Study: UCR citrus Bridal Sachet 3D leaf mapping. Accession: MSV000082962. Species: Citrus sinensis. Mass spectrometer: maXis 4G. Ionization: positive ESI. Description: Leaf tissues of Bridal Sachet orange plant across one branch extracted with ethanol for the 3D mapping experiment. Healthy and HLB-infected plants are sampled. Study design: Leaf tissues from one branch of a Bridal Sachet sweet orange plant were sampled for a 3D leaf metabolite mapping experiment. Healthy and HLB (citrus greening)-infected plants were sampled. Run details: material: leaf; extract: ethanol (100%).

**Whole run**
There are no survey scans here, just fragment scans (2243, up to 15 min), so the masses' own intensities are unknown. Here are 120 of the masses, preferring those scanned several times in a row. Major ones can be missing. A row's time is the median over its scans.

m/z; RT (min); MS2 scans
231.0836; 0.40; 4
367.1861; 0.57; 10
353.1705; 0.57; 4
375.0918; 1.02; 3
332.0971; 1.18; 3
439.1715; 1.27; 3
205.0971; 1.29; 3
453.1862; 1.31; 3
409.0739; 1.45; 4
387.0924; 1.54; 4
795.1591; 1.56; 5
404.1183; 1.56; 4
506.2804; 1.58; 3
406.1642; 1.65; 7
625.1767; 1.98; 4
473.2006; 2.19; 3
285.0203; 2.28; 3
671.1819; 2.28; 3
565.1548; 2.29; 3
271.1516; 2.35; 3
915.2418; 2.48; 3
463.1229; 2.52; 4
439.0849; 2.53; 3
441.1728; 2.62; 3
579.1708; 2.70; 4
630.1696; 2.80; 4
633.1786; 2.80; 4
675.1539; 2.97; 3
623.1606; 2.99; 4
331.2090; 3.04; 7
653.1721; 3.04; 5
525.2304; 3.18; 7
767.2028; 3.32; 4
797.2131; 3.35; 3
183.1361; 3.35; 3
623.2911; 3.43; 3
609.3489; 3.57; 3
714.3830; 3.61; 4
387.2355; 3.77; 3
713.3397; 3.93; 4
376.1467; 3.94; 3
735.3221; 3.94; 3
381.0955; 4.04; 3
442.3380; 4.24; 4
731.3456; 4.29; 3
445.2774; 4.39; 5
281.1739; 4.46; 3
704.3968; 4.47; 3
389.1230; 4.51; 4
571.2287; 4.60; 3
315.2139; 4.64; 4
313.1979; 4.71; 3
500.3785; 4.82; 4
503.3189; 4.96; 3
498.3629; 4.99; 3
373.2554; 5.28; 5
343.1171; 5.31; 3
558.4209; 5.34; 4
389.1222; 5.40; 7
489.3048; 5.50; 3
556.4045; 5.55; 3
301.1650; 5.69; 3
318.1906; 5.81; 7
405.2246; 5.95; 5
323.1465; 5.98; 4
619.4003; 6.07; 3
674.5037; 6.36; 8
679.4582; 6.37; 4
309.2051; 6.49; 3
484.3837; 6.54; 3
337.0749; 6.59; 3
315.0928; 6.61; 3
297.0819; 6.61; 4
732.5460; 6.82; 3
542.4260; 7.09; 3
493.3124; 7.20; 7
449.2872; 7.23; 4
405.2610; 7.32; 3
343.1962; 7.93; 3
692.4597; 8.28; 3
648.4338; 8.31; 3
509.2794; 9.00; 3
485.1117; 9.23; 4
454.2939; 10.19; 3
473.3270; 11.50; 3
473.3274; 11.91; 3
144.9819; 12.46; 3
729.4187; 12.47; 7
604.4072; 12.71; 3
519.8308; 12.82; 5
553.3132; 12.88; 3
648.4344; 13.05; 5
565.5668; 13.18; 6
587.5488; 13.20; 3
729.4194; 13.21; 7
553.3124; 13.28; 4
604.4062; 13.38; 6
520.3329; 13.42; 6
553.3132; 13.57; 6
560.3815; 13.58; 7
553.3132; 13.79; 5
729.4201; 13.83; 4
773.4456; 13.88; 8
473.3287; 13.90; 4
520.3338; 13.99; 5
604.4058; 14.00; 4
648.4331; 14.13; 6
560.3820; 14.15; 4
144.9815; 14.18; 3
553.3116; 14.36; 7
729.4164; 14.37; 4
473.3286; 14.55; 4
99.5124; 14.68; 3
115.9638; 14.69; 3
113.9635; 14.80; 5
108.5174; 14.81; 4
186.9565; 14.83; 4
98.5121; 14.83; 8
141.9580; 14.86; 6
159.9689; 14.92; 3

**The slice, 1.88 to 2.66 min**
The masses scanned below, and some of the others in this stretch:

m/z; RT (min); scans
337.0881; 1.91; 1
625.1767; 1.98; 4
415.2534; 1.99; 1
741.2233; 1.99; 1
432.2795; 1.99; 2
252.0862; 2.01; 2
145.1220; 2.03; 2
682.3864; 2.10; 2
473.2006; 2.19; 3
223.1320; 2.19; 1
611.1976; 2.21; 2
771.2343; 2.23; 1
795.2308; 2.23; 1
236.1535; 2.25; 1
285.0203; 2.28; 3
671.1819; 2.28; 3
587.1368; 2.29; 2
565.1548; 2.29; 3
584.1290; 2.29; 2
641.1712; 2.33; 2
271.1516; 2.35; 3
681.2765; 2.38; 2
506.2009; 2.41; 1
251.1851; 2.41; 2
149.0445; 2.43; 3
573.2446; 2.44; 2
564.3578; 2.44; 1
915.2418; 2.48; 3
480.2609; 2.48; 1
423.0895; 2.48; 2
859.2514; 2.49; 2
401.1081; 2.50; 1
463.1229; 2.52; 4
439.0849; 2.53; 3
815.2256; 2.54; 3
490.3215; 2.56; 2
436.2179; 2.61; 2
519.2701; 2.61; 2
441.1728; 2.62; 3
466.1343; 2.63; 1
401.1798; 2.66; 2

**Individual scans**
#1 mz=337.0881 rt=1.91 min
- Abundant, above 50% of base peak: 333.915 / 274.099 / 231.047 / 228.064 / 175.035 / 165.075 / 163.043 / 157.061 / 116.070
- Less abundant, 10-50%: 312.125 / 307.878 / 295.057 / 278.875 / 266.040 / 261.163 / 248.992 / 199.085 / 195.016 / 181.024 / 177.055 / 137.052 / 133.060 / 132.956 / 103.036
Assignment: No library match. Formula: undetermined. Losses from the precursor: C6H10O5 to 175.035. Small ions: 116.070 C5H10NO2+.

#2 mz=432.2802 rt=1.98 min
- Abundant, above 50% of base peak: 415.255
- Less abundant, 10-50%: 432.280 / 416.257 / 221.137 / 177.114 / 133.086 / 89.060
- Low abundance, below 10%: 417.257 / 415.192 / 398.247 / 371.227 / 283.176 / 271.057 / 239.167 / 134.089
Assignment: Likely Nonaethylene glycol, OCCOCCOCCOCCOCCOCCOCCOCCOCCO (C18H38O10, [M+NH4]+). (p = 0.85). Class: Organooxygen compounds.
Possible structures for C18H38O10 [M+NH4]+ (probability): Nonaethylene glycol, OCCOCCOCCOCCOCCOCCOCCOCCOCCO: 85%; something else: 15%
Annotated peaks: 432.280 = C18H42NO10+ precursor; 415.255 = C18H39O10+ loss of NH3; 371.227 = C16H35O9+ (piece *OCCOCCOCCOCCOCCOCCOCCOCCO); 221.137 = C10H21O5+ (piece *CCOCCOCCOCCOCCO); 133.086 = C6H13O3+ (piece *CCOCCOCCO); 89.060 = C4H9O2+ (piece *CCOCCO)

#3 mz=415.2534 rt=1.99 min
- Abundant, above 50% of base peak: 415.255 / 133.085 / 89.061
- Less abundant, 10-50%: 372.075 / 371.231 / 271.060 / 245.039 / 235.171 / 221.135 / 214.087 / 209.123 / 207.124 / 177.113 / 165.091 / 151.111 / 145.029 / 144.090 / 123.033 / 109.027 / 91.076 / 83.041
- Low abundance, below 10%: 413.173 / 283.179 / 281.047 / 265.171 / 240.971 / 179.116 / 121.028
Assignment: Appears at about the same time as scan 2, and the two masses fit one molecule, C18H38O10, as [M+NH4]+ there and [M+H]+ here. Likely Nonaethylene glycol, OCCOCCOCCOCCOCCOCCOCCOCCOCCO (C18H38O10, [M+H]+). (p = 0.81).
Possible structures for C18H38O10 [M+H]+ (probability): Nonaethylene glycol, OCCOCCOCCOCCOCCOCCOCCOCCOCCO: 81%; something else: 19%
Annotated peaks: 415.255 = C18H39O10+ precursor; 207.124 = C9H19O5+ (piece *COCCOCCOCCOCCO); 177.113 = C8H17O4+ (piece *CCOCCOCCOCCO); 165.091 = C10H13O2+; 151.111 = C10H15O+; 145.029 = C9H5O2+; 133.085 = C6H13O3+ (piece *CCOCCOCCO); 121.028 = C7H5O2+; 109.027 = C6H5O2+; 91.076 = C4H11O2+ (piece *CCOCCO); 89.061 = C4H9O2+ (piece *CCOCCO)

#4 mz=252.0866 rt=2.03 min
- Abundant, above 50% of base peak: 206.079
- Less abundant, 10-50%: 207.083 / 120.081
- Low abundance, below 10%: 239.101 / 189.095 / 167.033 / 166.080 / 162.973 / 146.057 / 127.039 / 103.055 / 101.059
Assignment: C12H14NO5+; most likely C12H13NO5 as [M+H]+. No structure assigned. (p = 0.82).
Annotated peaks: 206.079 = C11H12NO3+ loss of CH2O2; 167.033 = C8H7O4+ loss of C4H7NO; 127.039 = C6H7O3+ loss of C6H7NO2; 120.081 = C8H10N+ loss of C4H4O5

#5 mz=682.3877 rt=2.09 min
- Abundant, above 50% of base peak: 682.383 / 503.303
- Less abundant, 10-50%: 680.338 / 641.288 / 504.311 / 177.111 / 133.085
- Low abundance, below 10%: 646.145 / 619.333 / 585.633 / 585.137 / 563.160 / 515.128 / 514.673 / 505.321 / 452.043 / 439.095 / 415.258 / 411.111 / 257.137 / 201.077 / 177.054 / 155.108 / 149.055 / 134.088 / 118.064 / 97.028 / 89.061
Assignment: The ion is C28H60NO17+. (p = 0.93). Class: Organooxygen compounds. A better scan would help confirm this.
Annotated peaks: 682.383 = C28H60NO17+ precursor; 504.311 = C25H46NO9+; 503.303 = C22H47O12+ loss of C6H13NO5; 257.137 = C13H21O5+; 177.111 = C8H17O4+; 177.054 = C10H9O3+; 133.085 = C6H13O3+; 97.028 = C5H5O2+

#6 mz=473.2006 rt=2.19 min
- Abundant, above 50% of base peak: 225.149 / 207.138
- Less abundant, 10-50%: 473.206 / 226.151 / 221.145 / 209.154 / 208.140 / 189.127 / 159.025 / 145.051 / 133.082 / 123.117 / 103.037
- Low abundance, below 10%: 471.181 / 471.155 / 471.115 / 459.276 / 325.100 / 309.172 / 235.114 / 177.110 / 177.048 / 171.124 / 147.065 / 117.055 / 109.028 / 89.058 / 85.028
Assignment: Ion formula probably C22H33O11+. (p = 0.81).
Annotated peaks: 235.114 = C10H19O6+; 225.149 = C13H21O3+; 209.154 = C13H21O2+; 207.138 = C13H19O2+; 189.127 = C13H17O+; 177.110 = C8H17O4+; 147.065 = C6H11O4+; 123.117 = C9H15+; 117.055 = C5H9O3+; 109.028 = C6H5O2+; 103.037 = C4H7O3+; 89.058 = C4H9O2+; 85.028 = C4H5O2+

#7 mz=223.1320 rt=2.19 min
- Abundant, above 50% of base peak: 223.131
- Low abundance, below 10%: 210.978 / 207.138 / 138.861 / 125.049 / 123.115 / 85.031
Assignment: Ion formula probably C13H19O3+. The call may need more than this one scan.

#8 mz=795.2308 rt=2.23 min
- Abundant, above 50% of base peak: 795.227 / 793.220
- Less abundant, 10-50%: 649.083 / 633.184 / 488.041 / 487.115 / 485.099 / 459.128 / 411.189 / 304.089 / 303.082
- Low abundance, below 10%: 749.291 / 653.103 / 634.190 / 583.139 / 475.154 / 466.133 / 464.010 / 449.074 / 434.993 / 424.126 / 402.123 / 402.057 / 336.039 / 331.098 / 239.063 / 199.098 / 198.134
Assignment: C34H44NaO20+; most likely C34H44O20 as [M+Na]+. No structure assigned. Another ion of the same compound would help confirm this. (p = 0.75).
Annotated peaks: 795.227 = C34H44NaO20+ precursor; 583.139 = C27H28NaO13+; 199.098 = C10H15O4+

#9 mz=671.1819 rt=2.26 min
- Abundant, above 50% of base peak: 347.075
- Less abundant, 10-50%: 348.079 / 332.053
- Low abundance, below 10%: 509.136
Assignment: C29H35O18+; most likely C29H34O18 as [M+H]+. No structure assigned. (p = 0.98). Class: Flavonoids.
Possible structures for C29H34O18 [M+H]+ (probability): COc1cc(-c2oc3cc(O)c(OC)c(O)c3c(=O)c2OC2OC(COC3OC(CO)C(O)C(O)C3O)C(O)C(O)C2O)ccc1O: 8%; Limocitrin 3-O-sophoroside, COc1cc(-c2oc3c(OC)c(O)cc(O)c3c(=O)c2OC2OC(CO)C(O)C(O)C2OC2OC(CO)C(O)C(O)C2O)ccc1O: 3%; COc1cc(-c2oc3c(OC)c(O)cc(O)c3c(=O)c2OC2OC(COC3OC(CO)C(O)C(O)C3O)C(O)C(O)C2O)ccc1O (in silico): 3%; something else: 86%
Annotated peaks: 347.075 = C17H15O8+

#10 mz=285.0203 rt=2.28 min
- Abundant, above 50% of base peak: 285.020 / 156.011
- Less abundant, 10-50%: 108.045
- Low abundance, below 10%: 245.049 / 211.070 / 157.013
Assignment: [M+H]+ of C10H9ClN4O2S: Sulfachloropyridazine, Nc1ccc(S(=O)(=O)Nc2ccc(Cl)nn2)cc1, or an isomer much like it. (p = 0.92). Class: Benzene and substituted derivatives. A better scan would help confirm this.
Possible structures for C10H9ClN4O2S [M+H]+ (probability): Sulfachloropyridazine, Nc1ccc(S(=O)(=O)Nc2ccc(Cl)nn2)cc1: 35%; Sulfaclozine, Nc1ccc(S(=O)(=O)Nc2cncc(Cl)n2)cc1: 15%; something else: 50%
Annotated peaks: 285.020 = C10H10ClN4O2S+ precursor; 156.011 = C6H6NO2S+ loss of C4H4ClN3; 108.045 = C6H6NO+ loss of C4H4ClN3OS

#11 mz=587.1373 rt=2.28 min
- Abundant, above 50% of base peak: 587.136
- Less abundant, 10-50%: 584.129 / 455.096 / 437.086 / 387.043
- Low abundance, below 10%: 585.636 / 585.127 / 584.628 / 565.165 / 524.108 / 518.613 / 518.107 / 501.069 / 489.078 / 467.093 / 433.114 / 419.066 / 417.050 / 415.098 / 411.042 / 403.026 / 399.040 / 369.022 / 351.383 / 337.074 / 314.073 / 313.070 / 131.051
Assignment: Ion formula probably C26H28NaO14+. (p = 0.67).
Annotated peaks: 587.136 = C26H28NaO14+ precursor; 433.114 = C21H21O10+ loss of C5H7NaO4

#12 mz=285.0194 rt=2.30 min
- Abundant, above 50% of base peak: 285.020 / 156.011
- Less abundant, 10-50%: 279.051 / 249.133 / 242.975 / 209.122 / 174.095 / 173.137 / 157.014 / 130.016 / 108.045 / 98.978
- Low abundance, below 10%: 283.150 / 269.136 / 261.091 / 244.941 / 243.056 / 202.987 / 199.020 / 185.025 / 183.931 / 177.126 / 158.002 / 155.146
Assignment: Tentatively Sulfaclozine, Nc1ccc(S(=O)(=O)Nc2cncc(Cl)n2)cc1 or a related isomer (C10H9ClN4O2S, [M+H]+). (p = 0.60). Class: Benzene and substituted derivatives.
Annotated peaks: 285.020 = C10H10ClN4O2S+ precursor; 242.975 = C7H4ClN4O2S+ loss of C3H6; 158.002 = C4H4N3O2S+ loss of C6H6ClN; 156.011 = C6H6NO2S+ loss of C4H4ClN3; 130.016 = C4H5ClN3+ loss of C6H5NO2S; 108.045 = C6H6NO+ loss of C4H4ClN3OS

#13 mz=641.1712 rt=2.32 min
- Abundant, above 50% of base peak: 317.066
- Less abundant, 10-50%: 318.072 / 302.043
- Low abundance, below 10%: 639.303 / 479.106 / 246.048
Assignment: Tentatively Isorhamnetin 3-gentiobioside, COc1cc(-c2oc3cc(O)cc(O)c3c(=O)c2OC2OC(COC3OC(CO)C(O)C(O)C3O)C(O)C(O)C2O)ccc1O or a related isomer (C28H32O17, [M+H]+). (p = 0.51). Class: Flavonoids.
Possible structures for C28H32O17 [M+H]+ (probability): Isorhamnetin 3-gentiobioside, COc1cc(-c2oc3cc(O)cc(O)c3c(=O)c2OC2OC(COC3OC(CO)C(O)C(O)C3O)C(O)C(O)C2O)ccc1O: 33%; Isorhamnetin 3-sophoroside, COc1cc(-c2oc3cc(O)cc(O)c3c(=O)c2OC2OC(CO)C(O)C(O)C2OC2OC(CO)C(O)C(O)C2O)ccc1O: 5%; something else: 62%
Annotated peaks: 317.066 = C16H13O7+

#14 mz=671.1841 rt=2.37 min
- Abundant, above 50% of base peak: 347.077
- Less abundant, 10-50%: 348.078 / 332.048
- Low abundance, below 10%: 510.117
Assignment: C29H35O18+; most likely C29H34O18 as [M+H]+. No structure assigned. (p = 0.92).
Possible structures for C29H34O18 [M+H]+ (probability): COc1cc(-c2oc3cc(O)c(OC)c(O)c3c(=O)c2OC2OC(COC3OC(CO)C(O)C(O)C3O)C(O)C(O)C2O)ccc1O: 8%; Limocitrin 3-O-sophoroside, COc1cc(-c2oc3c(OC)c(O)cc(O)c3c(=O)c2OC2OC(CO)C(O)C(O)C2OC2OC(CO)C(O)C(O)C2O)ccc1O: 3%; COc1cc(-c2oc3c(OC)c(O)cc(O)c3c(=O)c2OC2OC(COC3OC(CO)C(O)C(O)C3O)C(O)C(O)C2O)ccc1O (in silico): 3%; something else: 86%
Annotated peaks: 347.077 = C17H15O8+

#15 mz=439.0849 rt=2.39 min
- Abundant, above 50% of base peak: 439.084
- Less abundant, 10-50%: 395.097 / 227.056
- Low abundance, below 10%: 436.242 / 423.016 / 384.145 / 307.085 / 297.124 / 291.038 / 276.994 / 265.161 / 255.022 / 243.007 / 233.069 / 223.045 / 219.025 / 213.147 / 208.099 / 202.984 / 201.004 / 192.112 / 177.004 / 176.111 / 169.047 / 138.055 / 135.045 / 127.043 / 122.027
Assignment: The ion is C17H20NaO12+. Another ion of the same compound would help confirm this.

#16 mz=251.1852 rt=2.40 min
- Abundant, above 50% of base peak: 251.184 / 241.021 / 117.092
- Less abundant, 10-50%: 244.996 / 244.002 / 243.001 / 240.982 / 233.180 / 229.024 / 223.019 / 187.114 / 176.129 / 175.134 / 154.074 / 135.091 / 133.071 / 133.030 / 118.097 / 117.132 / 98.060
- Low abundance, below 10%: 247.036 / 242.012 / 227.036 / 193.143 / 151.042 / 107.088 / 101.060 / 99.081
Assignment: Ion formula probably C12H27O5+. A better scan would help confirm this. Some main peaks are unassigned, so the spectrum may be mixed.

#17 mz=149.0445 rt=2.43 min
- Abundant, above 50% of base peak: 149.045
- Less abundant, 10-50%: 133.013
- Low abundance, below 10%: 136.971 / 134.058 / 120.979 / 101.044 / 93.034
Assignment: Ion formula probably C5H9O5+. A better scan would help confirm this.

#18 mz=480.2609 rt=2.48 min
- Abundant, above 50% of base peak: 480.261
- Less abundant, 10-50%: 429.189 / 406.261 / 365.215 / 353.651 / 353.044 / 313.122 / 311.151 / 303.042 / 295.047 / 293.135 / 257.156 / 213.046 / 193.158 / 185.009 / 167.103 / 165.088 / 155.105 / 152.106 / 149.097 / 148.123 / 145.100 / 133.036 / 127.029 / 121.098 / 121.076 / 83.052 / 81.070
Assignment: C25H38NO8+; most likely C25H37NO8 as [M+H]+. No structure assigned. A better scan would help confirm this. (p = 0.86).
Annotated peaks: 480.261 = C25H38NO8+ precursor; 406.261 = C23H36NO5+ loss of C2H2O3; 365.215 = C17H33O8+ loss of C8H5N; 293.135 = C16H21O5+ loss of C9H17NO3; 193.158 = C13H21O+; 185.009 = C7H5O6+; 155.105 = C9H15O2+; 152.106 = C9H14NO+; 149.097 = C10H13O+; 145.100 = C11H13+; 81.070 = C6H9+

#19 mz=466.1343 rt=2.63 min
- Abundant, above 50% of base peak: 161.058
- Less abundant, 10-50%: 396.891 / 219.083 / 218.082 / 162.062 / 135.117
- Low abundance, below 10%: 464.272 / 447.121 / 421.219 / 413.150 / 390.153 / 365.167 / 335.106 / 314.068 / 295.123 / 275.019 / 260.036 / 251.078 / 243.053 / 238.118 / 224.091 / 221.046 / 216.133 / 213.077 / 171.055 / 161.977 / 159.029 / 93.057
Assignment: Ion formula probably C21H24NO11+. (p = 0.61).
Annotated peaks: 314.068 = C9H16NO11+ loss of C12H8; 275.019 = C13H7O7+ loss of C8H17NO4; 224.091 = C11H14NO4+; 218.082 = C12H12NO3+; 161.058 = C10H9O2+; 159.029 = C6H7O5+; 135.117 = C10H15+

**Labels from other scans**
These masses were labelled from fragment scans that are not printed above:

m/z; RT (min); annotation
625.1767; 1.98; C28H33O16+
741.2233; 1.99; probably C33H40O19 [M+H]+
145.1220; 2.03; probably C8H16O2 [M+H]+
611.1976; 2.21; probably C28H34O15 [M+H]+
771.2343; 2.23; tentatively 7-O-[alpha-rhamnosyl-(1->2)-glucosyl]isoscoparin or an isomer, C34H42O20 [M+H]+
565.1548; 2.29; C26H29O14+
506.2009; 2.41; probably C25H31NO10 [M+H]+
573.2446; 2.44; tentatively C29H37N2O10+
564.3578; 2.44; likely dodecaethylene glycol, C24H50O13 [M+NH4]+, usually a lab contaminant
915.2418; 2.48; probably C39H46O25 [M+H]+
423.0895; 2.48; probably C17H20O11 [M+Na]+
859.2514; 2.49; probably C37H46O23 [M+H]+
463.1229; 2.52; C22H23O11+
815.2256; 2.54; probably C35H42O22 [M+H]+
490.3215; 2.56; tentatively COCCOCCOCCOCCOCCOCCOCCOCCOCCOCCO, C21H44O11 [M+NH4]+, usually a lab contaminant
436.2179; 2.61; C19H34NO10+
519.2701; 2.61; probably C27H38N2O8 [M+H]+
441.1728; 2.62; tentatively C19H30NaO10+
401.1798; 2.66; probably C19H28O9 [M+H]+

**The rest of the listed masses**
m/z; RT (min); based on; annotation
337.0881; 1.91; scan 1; unlabelled
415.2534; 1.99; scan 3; likely Nonaethylene glycol, C18H38O10 [M+H]+, usually a lab contaminant
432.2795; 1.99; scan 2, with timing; probably [M+NH4]+ of the molecule that gives 415.2534 (likely Nonaethylene glycol), usually a lab contaminant
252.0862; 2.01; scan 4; probably C12H13NO5 [M+H]+
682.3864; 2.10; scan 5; probably C28H60NO17+
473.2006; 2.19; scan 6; tentatively C22H33O11+
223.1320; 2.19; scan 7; tentatively C13H19O3+
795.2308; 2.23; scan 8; probably C34H44O20 [M+Na]+
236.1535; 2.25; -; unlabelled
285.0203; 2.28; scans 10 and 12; likely Sulfachloropyridazine or an isomer, C10H9ClN4O2S [M+H]+, often an added standard
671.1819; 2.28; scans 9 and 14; probably C29H34O18 [M+H]+
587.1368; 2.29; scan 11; tentatively C26H28NaO14+
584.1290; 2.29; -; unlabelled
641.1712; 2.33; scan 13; tentatively Isorhamnetin 3-gentiobioside or an isomer, C28H32O17 [M+H]+
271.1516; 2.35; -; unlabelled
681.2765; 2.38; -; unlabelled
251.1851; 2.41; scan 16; tentatively C12H27O5+ (the spectrum may be mixed)
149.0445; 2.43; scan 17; tentatively C5H9O5+
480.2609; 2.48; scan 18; probably C25H37NO8 [M+H]+
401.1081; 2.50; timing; probably [M+H]+ of the molecule that gives 423.0895 (C17H20O11)
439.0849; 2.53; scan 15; probably C17H20NaO12+
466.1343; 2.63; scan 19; tentatively C21H24NO11+

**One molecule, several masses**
- At 1.99 min, 2 masses probably come from one molecule, likely Nonaethylene glycol (C18H38O10), usually a lab contaminant: 415.2534 [M+H]+ and 432.2795 [M+NH4]+.
- At 2.48 min, 2 masses probably come from one molecule, C17H20O11: 423.0895 [M+Na]+ and 401.1081 [M+H]+.